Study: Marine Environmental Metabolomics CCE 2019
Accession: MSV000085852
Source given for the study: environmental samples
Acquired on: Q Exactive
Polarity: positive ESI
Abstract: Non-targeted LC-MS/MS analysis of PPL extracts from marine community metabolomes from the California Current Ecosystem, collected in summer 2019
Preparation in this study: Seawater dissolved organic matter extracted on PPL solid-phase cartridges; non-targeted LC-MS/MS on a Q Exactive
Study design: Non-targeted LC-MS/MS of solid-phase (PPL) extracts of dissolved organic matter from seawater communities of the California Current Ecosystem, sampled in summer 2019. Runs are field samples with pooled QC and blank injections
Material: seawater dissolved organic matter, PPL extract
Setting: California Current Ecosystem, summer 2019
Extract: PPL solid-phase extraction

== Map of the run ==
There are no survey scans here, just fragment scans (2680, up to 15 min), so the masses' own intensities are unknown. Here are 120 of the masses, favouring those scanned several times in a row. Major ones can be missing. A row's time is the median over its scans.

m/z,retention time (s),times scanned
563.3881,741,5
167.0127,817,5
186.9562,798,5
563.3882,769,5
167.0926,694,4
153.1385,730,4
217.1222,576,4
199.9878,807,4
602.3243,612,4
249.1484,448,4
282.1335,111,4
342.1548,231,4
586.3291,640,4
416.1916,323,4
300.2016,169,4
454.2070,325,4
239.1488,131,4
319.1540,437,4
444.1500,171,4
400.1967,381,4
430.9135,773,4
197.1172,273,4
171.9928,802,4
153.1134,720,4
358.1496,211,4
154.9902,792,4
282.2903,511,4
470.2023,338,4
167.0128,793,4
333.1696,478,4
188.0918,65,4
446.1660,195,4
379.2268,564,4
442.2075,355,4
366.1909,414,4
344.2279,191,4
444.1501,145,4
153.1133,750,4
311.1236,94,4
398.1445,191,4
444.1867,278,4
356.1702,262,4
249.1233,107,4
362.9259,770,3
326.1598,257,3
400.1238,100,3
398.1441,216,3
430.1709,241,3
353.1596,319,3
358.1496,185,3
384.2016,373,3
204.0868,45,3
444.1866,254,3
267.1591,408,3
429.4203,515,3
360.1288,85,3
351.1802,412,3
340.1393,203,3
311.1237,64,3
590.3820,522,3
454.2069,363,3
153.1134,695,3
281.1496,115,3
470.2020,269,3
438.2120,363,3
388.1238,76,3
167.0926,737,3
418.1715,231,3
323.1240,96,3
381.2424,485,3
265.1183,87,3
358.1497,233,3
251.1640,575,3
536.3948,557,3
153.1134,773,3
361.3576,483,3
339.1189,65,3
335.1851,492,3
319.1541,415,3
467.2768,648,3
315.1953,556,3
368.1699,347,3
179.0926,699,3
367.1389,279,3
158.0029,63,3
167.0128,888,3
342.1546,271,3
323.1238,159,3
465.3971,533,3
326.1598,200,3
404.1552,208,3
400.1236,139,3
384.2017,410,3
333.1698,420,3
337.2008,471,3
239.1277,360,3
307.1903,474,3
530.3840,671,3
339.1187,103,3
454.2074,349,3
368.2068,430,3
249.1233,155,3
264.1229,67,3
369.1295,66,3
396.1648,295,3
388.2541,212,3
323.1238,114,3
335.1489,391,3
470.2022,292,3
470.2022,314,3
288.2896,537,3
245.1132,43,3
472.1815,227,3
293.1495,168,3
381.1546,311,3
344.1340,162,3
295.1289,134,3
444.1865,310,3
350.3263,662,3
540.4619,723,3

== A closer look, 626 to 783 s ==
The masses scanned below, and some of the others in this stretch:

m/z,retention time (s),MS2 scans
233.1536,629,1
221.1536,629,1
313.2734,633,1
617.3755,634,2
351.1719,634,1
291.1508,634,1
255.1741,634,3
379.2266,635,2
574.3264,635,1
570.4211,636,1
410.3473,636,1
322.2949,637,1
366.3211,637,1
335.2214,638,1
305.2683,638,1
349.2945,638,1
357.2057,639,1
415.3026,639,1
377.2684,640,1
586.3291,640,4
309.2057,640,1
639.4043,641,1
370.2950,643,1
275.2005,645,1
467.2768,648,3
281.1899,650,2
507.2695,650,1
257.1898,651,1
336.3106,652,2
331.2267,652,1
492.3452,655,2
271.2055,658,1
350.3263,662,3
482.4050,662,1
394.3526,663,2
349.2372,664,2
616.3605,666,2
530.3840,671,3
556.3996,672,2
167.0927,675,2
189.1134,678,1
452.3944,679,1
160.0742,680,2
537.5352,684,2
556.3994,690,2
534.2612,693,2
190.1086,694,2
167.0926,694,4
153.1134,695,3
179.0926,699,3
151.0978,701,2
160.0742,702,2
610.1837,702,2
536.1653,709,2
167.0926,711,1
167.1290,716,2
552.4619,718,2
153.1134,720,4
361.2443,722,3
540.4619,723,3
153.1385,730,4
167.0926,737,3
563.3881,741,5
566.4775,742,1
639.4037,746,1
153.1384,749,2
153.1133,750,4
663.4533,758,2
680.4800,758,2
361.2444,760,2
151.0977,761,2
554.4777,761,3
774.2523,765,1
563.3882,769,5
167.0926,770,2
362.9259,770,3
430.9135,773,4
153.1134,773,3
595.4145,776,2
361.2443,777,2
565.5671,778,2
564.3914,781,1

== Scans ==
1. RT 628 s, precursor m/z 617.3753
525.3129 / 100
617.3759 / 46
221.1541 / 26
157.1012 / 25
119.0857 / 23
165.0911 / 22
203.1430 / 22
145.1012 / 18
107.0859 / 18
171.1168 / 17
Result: By mass alone: 171.1168 C13H15+, 157.1012 C12H13+, 119.0857 C9H11+, 107.0859 C8H11+. Formula: undetermined. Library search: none.

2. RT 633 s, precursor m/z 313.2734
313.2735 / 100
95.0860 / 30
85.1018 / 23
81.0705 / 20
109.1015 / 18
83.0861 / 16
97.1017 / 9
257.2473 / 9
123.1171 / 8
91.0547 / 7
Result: The ion is C19H37O3+.
Fragment ions: m/z 81.0705 C6H9+ | m/z 83.0861 C6H11+ | m/z 85.1018 C6H13+ | m/z 91.0547 C7H7+ | m/z 95.0860 C7H11+ | m/z 97.1017 C7H13+ | m/z 109.1015 C8H13+ | m/z 123.1171 C9H15+ | m/z 257.2473 C16H33O2+ (loss of C3H4O) | m/z 313.2735 C19H37O3+ precursor

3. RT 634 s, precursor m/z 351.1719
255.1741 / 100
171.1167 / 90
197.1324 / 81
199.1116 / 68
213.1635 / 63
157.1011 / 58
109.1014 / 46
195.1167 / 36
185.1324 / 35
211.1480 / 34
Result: By mass alone: 157.1011 C12H13+, 109.1014 C8H13+. Formula: undetermined. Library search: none.

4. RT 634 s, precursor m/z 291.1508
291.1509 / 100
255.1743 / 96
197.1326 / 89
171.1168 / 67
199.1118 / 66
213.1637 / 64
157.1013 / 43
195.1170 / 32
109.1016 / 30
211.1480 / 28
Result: Neutral losses: HCl to 255.1743. Candidate ion formulas, none certain: C18H24ClO+, score 0.63. Under C18H24ClO+: assigned ions: 255.1743 C18H23O+, 213.1637 C16H21+, 211.1480 C16H19+, 199.1118 C14H15O+, 197.1326 C15H17+, 195.1170 C15H15+, 171.1168 C13H15+, 157.1013 C12H13+, 109.1016 C8H13+. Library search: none.

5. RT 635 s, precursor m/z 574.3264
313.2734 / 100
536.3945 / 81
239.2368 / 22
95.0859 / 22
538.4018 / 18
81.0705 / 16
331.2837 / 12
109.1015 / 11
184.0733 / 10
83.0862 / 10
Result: Ion formula probably C25H52NO11S+.

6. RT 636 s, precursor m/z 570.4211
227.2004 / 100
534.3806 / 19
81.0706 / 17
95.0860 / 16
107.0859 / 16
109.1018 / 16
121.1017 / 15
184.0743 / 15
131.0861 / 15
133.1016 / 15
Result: Ion formula probably C28H60NO10+.
Fragment ions: m/z 81.0706 C6H9+ | m/z 95.0860 C7H11+ | m/z 107.0859 C8H11+ | m/z 109.1018 C8H13+ | m/z 131.0861 C10H11+ | m/z 227.2004 C14H27O2+
Chance of each structure for C28H56O10 [M+NH4]+: CCCCCCCCCCCC(=O)OCCOCCOCCOCCOCCOCCOCCOCCO 0.38 | not listed 0.62

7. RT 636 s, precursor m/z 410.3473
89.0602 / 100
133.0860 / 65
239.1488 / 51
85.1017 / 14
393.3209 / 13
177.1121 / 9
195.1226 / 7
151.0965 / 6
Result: Tentatively 2-[2-[2-[2-(2-undecoxyethoxy)ethoxy]ethoxy]ethoxy]ethanol, CCCCCCCCCCCOCCOCCOCCOCCOCCO or a related isomer (C21H44O6, [M+NH4]+). Class: Organooxygen compounds.
Fragment ions: m/z 85.1017 C6H13+ | m/z 151.0965 C6H15O4+ | m/z 195.1226 C8H19O5+ | m/z 239.1488 C10H23O6+ | m/z 393.3209 C21H45O6+ (loss of NH3)

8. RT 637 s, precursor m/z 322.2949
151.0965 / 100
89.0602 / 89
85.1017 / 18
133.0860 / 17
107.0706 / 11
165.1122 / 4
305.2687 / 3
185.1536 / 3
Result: Tentatively 2-[2-(2-undecoxyethoxy)ethoxy]ethanol, CCCCCCCCCCCOCCOCCOCCO or a related isomer (C17H36O4, [M+NH4]+). Class: Organooxygen compounds.
Fragment ions: m/z 85.1017 C6H13+ | m/z 107.0706 C4H11O3+ | m/z 151.0965 C6H15O4+ | m/z 165.1122 C7H17O4+

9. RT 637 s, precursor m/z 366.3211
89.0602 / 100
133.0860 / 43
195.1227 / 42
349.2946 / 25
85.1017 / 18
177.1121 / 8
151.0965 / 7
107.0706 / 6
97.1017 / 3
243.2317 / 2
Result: Ion C19H44NO5+, likely [M+NH4]+ of C19H40O5; structure open. Class: Organooxygen compounds.
Fragment ions: m/z 85.1017 C6H13+ | m/z 107.0706 C4H11O3+ | m/z 151.0965 C6H15O4+ | m/z 195.1227 C8H19O5+
Chance of each structure for C19H40O5 [M+NH4]+: 2-[2-[2-(2-undecoxyethoxy)ethoxy]ethoxy]ethanol, CCCCCCCCCCCOCCOCCOCCOCCO 0.49 | not listed 0.51

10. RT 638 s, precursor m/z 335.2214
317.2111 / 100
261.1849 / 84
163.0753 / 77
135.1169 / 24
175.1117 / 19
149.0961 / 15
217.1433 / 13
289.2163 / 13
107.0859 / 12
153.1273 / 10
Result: The ion is C20H31O4+.
Fragment ions: m/z 107.0859 C8H11+ | m/z 135.1169 C10H15+ | m/z 149.0961 C10H13O+ | m/z 153.1273 C10H17O+ | m/z 163.0753 C10H11O2+ | m/z 175.1117 C12H15O+ | m/z 217.1433 C11H21O4+ | m/z 261.1849 C17H25O2+ (loss of C3H6O2) | m/z 289.2163 C19H29O2+ (loss of CH2O2) | m/z 317.2111 C20H29O3+ (loss of H2O)

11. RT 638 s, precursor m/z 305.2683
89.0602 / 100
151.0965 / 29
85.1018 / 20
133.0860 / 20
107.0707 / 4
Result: Elutes with scan 8, and the two masses fit one molecule, C17H36O4, as [M+NH4]+ there and [M+H]+ here. Likely 2-[2-(2-undecoxyethoxy)ethoxy]ethanol, CCCCCCCCCCCOCCOCCOCCO or a close isomer (C17H36O4, [M+H]+). Class: Organooxygen compounds.
Fragment ions: m/z 85.1018 C6H13+ | m/z 107.0707 C4H11O3+ | m/z 151.0965 C6H15O4+

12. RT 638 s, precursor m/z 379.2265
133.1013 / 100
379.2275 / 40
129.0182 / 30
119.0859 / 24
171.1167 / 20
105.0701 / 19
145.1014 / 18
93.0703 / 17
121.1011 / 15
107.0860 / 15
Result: The ion is C25H31O3+.
Fragment ions: m/z 93.0703 C7H9+ | m/z 105.0701 C8H9+ | m/z 107.0860 C8H11+ | m/z 119.0859 C9H11+ | m/z 171.1167 C13H15+ | m/z 379.2275 C25H31O3+ precursor

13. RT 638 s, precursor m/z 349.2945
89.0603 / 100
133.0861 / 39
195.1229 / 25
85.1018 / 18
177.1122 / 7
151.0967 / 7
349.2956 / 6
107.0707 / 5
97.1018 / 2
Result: Elutes with scan 9, and together they fit one molecule, C19H40O5, as [M+NH4]+ there and [M+H]+ here. The ion is then C19H41O5+.
Fragment ions: m/z 85.1018 C6H13+ | m/z 107.0707 C4H11O3+ | m/z 151.0967 C6H15O4+ | m/z 195.1229 C8H19O5+ | m/z 349.2956 C19H41O5+ precursor

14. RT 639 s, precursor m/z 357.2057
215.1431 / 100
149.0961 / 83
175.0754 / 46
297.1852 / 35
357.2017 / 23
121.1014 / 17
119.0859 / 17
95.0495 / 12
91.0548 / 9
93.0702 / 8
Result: The ion is C22H29O4+.
Fragment ions: m/z 91.0548 C7H7+ | m/z 93.0702 C7H9+ | m/z 95.0495 C6H7O+ | m/z 119.0859 C9H11+ | m/z 149.0961 C10H13O+ | m/z 175.0754 C11H11O2+ | m/z 215.1431 C15H19O+ | m/z 297.1852 C20H25O2+ (loss of C2H4O2)

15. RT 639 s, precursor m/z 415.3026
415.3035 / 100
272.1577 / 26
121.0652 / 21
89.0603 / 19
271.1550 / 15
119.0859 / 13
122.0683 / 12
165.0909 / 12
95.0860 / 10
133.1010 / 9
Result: Elutes with scan 7, and the two masses fit one molecule, C21H44O6, as [M+NH4]+ there and [M+Na]+ here. That would make the ion C21H44NaO6+.
Fragment ions: m/z 95.0860 C7H11+ | m/z 119.0859 C9H11+ | m/z 121.0652 C8H9O+ | m/z 165.0909 C10H13O2+ | m/z 415.3035 C21H44NaO6+ precursor

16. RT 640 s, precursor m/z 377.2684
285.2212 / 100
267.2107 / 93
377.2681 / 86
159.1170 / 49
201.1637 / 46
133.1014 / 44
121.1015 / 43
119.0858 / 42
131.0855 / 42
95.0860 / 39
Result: The ion is C23H37O4+.
Fragment ions: m/z 95.0860 C7H11+ | m/z 119.0858 C9H11+ | m/z 131.0855 C10H11+ | m/z 159.1170 C12H15+ | m/z 201.1637 C15H21+ | m/z 267.2107 C20H27+ | m/z 285.2212 C20H29O+ (loss of C3H8O3) | m/z 377.2681 C23H37O4+ precursor

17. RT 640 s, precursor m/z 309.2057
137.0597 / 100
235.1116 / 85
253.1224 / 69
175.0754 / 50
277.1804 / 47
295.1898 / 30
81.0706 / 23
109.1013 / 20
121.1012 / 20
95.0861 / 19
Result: The ion is C18H29O4+.
Fragment ions: m/z 81.0706 C6H9+ | m/z 95.0861 C7H11+ | m/z 109.1013 C8H13+ | m/z 137.0597 C8H9O2+ | m/z 277.1804 C17H25O3+ (loss of CH4O)

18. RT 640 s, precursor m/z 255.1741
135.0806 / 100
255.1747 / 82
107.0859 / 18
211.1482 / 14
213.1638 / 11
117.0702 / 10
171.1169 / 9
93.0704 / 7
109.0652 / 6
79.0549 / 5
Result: The ion is C18H23O+.
Fragment ions: m/z 79.0549 C6H7+ | m/z 93.0704 C7H9+ | m/z 107.0859 C8H11+ | m/z 109.0652 C7H9O+ | m/z 117.0702 C9H9+ | m/z 135.0806 C9H11O+ | m/z 171.1169 C13H15+ (loss of C5H8O) | m/z 211.1482 C16H19+ (loss of C2H4O) | m/z 213.1638 C16H21+ (loss of C2H2O) | m/z 255.1747 C18H23O+ precursor

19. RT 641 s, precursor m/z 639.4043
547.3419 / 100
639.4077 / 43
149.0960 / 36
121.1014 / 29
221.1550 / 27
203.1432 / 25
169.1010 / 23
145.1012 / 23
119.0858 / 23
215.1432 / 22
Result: Ion formula probably C42H55O5+.
Fragment ions: m/z 119.0858 C9H11+ | m/z 149.0960 C10H13O+ | m/z 169.1010 C13H13+ | m/z 203.1432 C14H19O+ | m/z 215.1432 C15H19O+ | m/z 221.1550 C14H21O2+ | m/z 547.3419 C35H47O5+ (loss of C7H8) | m/z 639.4077 C42H55O5+ precursor

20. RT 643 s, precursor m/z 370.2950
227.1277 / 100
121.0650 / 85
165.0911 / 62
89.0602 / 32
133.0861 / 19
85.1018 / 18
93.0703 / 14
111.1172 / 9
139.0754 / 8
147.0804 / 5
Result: Ion C21H40NO4+, likely [M+NH4]+ of C21H36O4; structure open. Class: Phenol ethers.
Fragment ions: m/z 85.1018 C6H13+ | m/z 93.0703 C7H9+ | m/z 111.1172 C8H15+ | m/z 121.0650 C8H9O+ | m/z 139.0754 C8H11O2+ | m/z 147.0804 C10H11O+ | m/z 165.0911 C10H13O2+ | m/z 227.1277 C12H19O4+
Chance of each structure for C21H36O4 [M+NH4]+: CCCCCCC(C)(C)c1ccc(OCCOCCOCCO)cc1 0.29 | not listed 0.71

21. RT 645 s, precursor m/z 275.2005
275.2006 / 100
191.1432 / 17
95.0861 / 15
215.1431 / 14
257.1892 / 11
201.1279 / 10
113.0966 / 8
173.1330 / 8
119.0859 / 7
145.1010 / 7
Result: The ion is C18H27O2+.
Fragment ions: m/z 95.0861 C7H11+ | m/z 113.0966 C7H13O+ | m/z 119.0859 C9H11+ | m/z 173.1330 C13H17+ | m/z 191.1432 C13H19O+ (loss of C5H8O) | m/z 201.1279 C14H17O+ (loss of C4H10O) | m/z 215.1431 C15H19O+ (loss of C3H8O) | m/z 275.2006 C18H27O2+ precursor

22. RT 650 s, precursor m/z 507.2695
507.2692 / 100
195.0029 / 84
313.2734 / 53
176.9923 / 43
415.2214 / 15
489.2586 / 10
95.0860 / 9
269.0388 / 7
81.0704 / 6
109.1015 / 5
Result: [M+Na]+ of LPG 16:0, C22H45O9P.
Fragment ions: m/z 81.0704 C6H9+ | m/z 95.0860 C7H11+ | m/z 109.1015 C8H13+ | m/z 176.9923 C3H7NaO5P+ | m/z 195.0029 C3H9NaO6P+ | m/z 489.2586 C22H43NaO8P+ (loss of H2O) | m/z 507.2692 C22H45NaO9P+ precursor

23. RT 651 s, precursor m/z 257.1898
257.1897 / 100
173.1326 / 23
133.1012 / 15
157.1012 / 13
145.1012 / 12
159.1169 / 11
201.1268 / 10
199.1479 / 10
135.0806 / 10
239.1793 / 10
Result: The ion is C18H25O+.
Fragment ions: m/z 135.0806 C9H11O+ | m/z 157.1012 C12H13+ | m/z 159.1169 C12H15+ (loss of C6H10O) | m/z 173.1326 C13H17+ (loss of C5H8O) | m/z 199.1479 C15H19+ (loss of C3H6O) | m/z 239.1793 C18H23+ (loss of H2O) | m/z 257.1897 C18H25O+ precursor

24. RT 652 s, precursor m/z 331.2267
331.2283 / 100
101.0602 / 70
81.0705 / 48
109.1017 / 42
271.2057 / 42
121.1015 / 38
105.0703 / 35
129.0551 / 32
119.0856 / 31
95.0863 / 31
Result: The ion is C21H31O3+.
Fragment ions: m/z 81.0705 C6H9+ | m/z 95.0863 C7H11+ | m/z 101.0602 C5H9O2+ | m/z 105.0703 C8H9+ | m/z 109.1017 C8H13+ | m/z 119.0856 C9H11+ | m/z 129.0551 C6H9O3+ | m/z 271.2057 C19H27O+ (loss of C2H4O2) | m/z 331.2283 C21H31O3+ precursor

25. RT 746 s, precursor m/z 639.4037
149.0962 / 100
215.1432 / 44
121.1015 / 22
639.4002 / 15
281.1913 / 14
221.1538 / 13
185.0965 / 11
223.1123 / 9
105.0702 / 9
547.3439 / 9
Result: Ion formula probably C42H55O5+.
Fragment ions: m/z 105.0702 C8H9+ | m/z 149.0962 C10H13O+ | m/z 185.0965 C13H13O+ | m/z 215.1432 C15H19O+ | m/z 221.1538 C14H21O2+ | m/z 223.1123 C16H15O+ | m/z 281.1913 C20H25O+ | m/z 547.3439 C35H47O5+ (loss of C7H8) | m/z 639.4002 C42H55O5+ precursor

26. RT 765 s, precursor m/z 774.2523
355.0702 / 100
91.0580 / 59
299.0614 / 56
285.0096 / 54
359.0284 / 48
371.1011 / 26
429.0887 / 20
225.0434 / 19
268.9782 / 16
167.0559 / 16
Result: Reads as siloxane background ion.

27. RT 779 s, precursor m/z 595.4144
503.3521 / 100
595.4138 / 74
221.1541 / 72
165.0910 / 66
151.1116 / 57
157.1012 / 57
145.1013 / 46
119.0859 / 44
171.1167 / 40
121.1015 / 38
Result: Candidate ion formulas, none certain: C41H55O3+, score 0.79. Top candidate: [M+H]+ of C41H54O3. Under C41H55O3+: assigned ions: 503.3521 C34H47O3+, 221.1541 C14H21O2+, 171.1167 C13H15+, 165.0910 C10H13O2+, 157.1012 C12H13+, 151.1116 C10H15O+, 119.0859 C9H11+. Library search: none. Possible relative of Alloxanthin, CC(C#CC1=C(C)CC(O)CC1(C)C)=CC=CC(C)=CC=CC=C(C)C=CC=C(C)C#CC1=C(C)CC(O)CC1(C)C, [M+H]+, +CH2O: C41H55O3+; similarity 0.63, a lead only.

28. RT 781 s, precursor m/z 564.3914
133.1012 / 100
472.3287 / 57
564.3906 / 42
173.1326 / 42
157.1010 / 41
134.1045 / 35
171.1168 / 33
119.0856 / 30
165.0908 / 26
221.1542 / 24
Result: Ion C40H51O2+, likely [M+H]+ of C40H50O2; structure open. Class: Prenol lipids. What was isolated is the M+1 isotope of that ion.

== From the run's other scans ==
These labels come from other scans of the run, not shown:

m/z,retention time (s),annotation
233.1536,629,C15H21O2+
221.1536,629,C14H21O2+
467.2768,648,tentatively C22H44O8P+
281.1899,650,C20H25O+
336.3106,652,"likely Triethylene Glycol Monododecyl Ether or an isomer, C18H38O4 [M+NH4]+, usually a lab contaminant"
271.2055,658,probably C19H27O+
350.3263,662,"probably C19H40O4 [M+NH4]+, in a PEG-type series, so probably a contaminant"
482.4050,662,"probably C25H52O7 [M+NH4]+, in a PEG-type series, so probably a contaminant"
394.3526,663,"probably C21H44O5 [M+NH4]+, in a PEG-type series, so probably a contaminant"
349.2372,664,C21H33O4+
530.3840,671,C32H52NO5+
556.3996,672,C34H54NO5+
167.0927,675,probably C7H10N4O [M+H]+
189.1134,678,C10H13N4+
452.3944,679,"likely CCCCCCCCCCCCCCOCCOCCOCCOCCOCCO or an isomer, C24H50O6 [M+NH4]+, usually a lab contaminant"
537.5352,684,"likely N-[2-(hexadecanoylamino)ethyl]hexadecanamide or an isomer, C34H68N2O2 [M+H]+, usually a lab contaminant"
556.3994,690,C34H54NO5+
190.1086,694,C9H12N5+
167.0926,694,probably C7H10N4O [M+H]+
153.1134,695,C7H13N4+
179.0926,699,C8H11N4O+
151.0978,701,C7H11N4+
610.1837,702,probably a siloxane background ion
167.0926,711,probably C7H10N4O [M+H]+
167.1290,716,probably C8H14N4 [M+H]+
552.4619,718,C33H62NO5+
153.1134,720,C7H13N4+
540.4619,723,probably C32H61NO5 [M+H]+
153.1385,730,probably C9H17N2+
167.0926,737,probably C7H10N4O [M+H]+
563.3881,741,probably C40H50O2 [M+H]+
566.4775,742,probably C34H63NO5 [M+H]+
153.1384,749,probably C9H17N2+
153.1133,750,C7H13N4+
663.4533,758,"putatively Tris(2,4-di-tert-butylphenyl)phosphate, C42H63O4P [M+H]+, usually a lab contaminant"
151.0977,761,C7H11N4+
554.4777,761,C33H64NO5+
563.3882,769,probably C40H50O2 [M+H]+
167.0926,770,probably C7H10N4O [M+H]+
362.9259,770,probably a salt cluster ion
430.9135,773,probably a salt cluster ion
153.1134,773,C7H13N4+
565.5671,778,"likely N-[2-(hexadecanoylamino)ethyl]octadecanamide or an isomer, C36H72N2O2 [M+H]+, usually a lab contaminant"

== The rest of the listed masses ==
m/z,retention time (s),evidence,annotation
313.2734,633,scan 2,C19H37O3+
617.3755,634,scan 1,unlabelled
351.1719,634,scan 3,unlabelled
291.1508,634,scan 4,unlabelled
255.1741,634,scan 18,C18H23O+
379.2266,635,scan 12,C25H31O3+
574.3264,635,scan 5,tentatively C25H52NO11S+
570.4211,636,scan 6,tentatively C28H60NO10+
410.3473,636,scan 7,"tentatively 2-[2-[2-[2-(2-undecoxyethoxy)ethoxy]ethoxy]ethoxy]ethanol or an isomer, C21H44O6 [M+NH4]+, usually a lab contaminant"
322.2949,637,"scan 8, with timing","probably [M+NH4]+ of the molecule that gives 305.2683 (likely 2-[2-(2-undecoxyethoxy)ethoxy]ethanol or an isomer), usually a lab contaminant"
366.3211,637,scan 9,probably C19H40O5 [M+NH4]+
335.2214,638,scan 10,C20H31O4+
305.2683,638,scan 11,"likely 2-[2-(2-undecoxyethoxy)ethoxy]ethanol or an isomer, C17H36O4 [M+H]+, usually a lab contaminant"
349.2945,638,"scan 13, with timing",probably [M+H]+ of the molecule that gives 366.3211 (C19H40O5)
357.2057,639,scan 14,C22H29O4+
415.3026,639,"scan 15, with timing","probably [M+Na]+ of the molecule that gives 410.3473 (C21H44O6), usually a lab contaminant"
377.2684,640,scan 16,C23H37O4+
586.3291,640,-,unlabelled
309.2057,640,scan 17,C18H29O4+
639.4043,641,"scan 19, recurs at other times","tentatively C42H55O5+ (perhaps background, or a peak's tail)"
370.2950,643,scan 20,probably C21H36O4 [M+NH4]+
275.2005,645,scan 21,C18H27O2+
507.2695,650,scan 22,"LPG 16:0, C22H45O9P [M+Na]+"
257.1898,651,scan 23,C18H25O+
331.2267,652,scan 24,C21H31O3+
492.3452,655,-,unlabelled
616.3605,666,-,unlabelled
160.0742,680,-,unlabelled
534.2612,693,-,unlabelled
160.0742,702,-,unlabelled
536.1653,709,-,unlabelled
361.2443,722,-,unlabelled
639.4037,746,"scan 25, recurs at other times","tentatively C42H55O5+ (perhaps background, or a peak's tail)"
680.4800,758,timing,"probably [M+NH4]+ of the molecule that gives 663.4533 (putatively Tris(2,4-di-tert-butylphenyl)phosphate), usually a lab contaminant"
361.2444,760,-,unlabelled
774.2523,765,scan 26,probably a siloxane background ion
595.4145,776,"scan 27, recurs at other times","unlabelled (perhaps background, or a peak's tail)"
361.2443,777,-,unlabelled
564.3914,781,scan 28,perhaps an isotope peak of C40H51O2+

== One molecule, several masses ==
- At 636 s, 2 masses probably come from one molecule, tentatively 2-[2-[2-[2-(2-undecoxyethoxy)ethoxy]ethoxy]ethoxy]ethanol or an isomer (C21H44O6), usually a lab contaminant: 410.3473 [M+NH4]+ and 415.3026 [M+Na]+.
- At 637 s, 2 masses probably come from one molecule, C19H40O5: 366.3211 [M+NH4]+ and 349.2945 [M+H]+.
- At 638 s, 2 masses probably come from one molecule, likely 2-[2-(2-undecoxyethoxy)ethoxy]ethanol or an isomer (C17H36O4), usually a lab contaminant: 305.2683 [M+H]+ and 322.2949 [M+NH4]+.
- At 758 s, 2 masses probably come from one molecule, putatively Tris(2,4-di-tert-butylphenyl)phosphate (C42H63O4P), usually a lab contaminant: 663.4533 [M+H]+ and 680.4800 [M+NH4]+.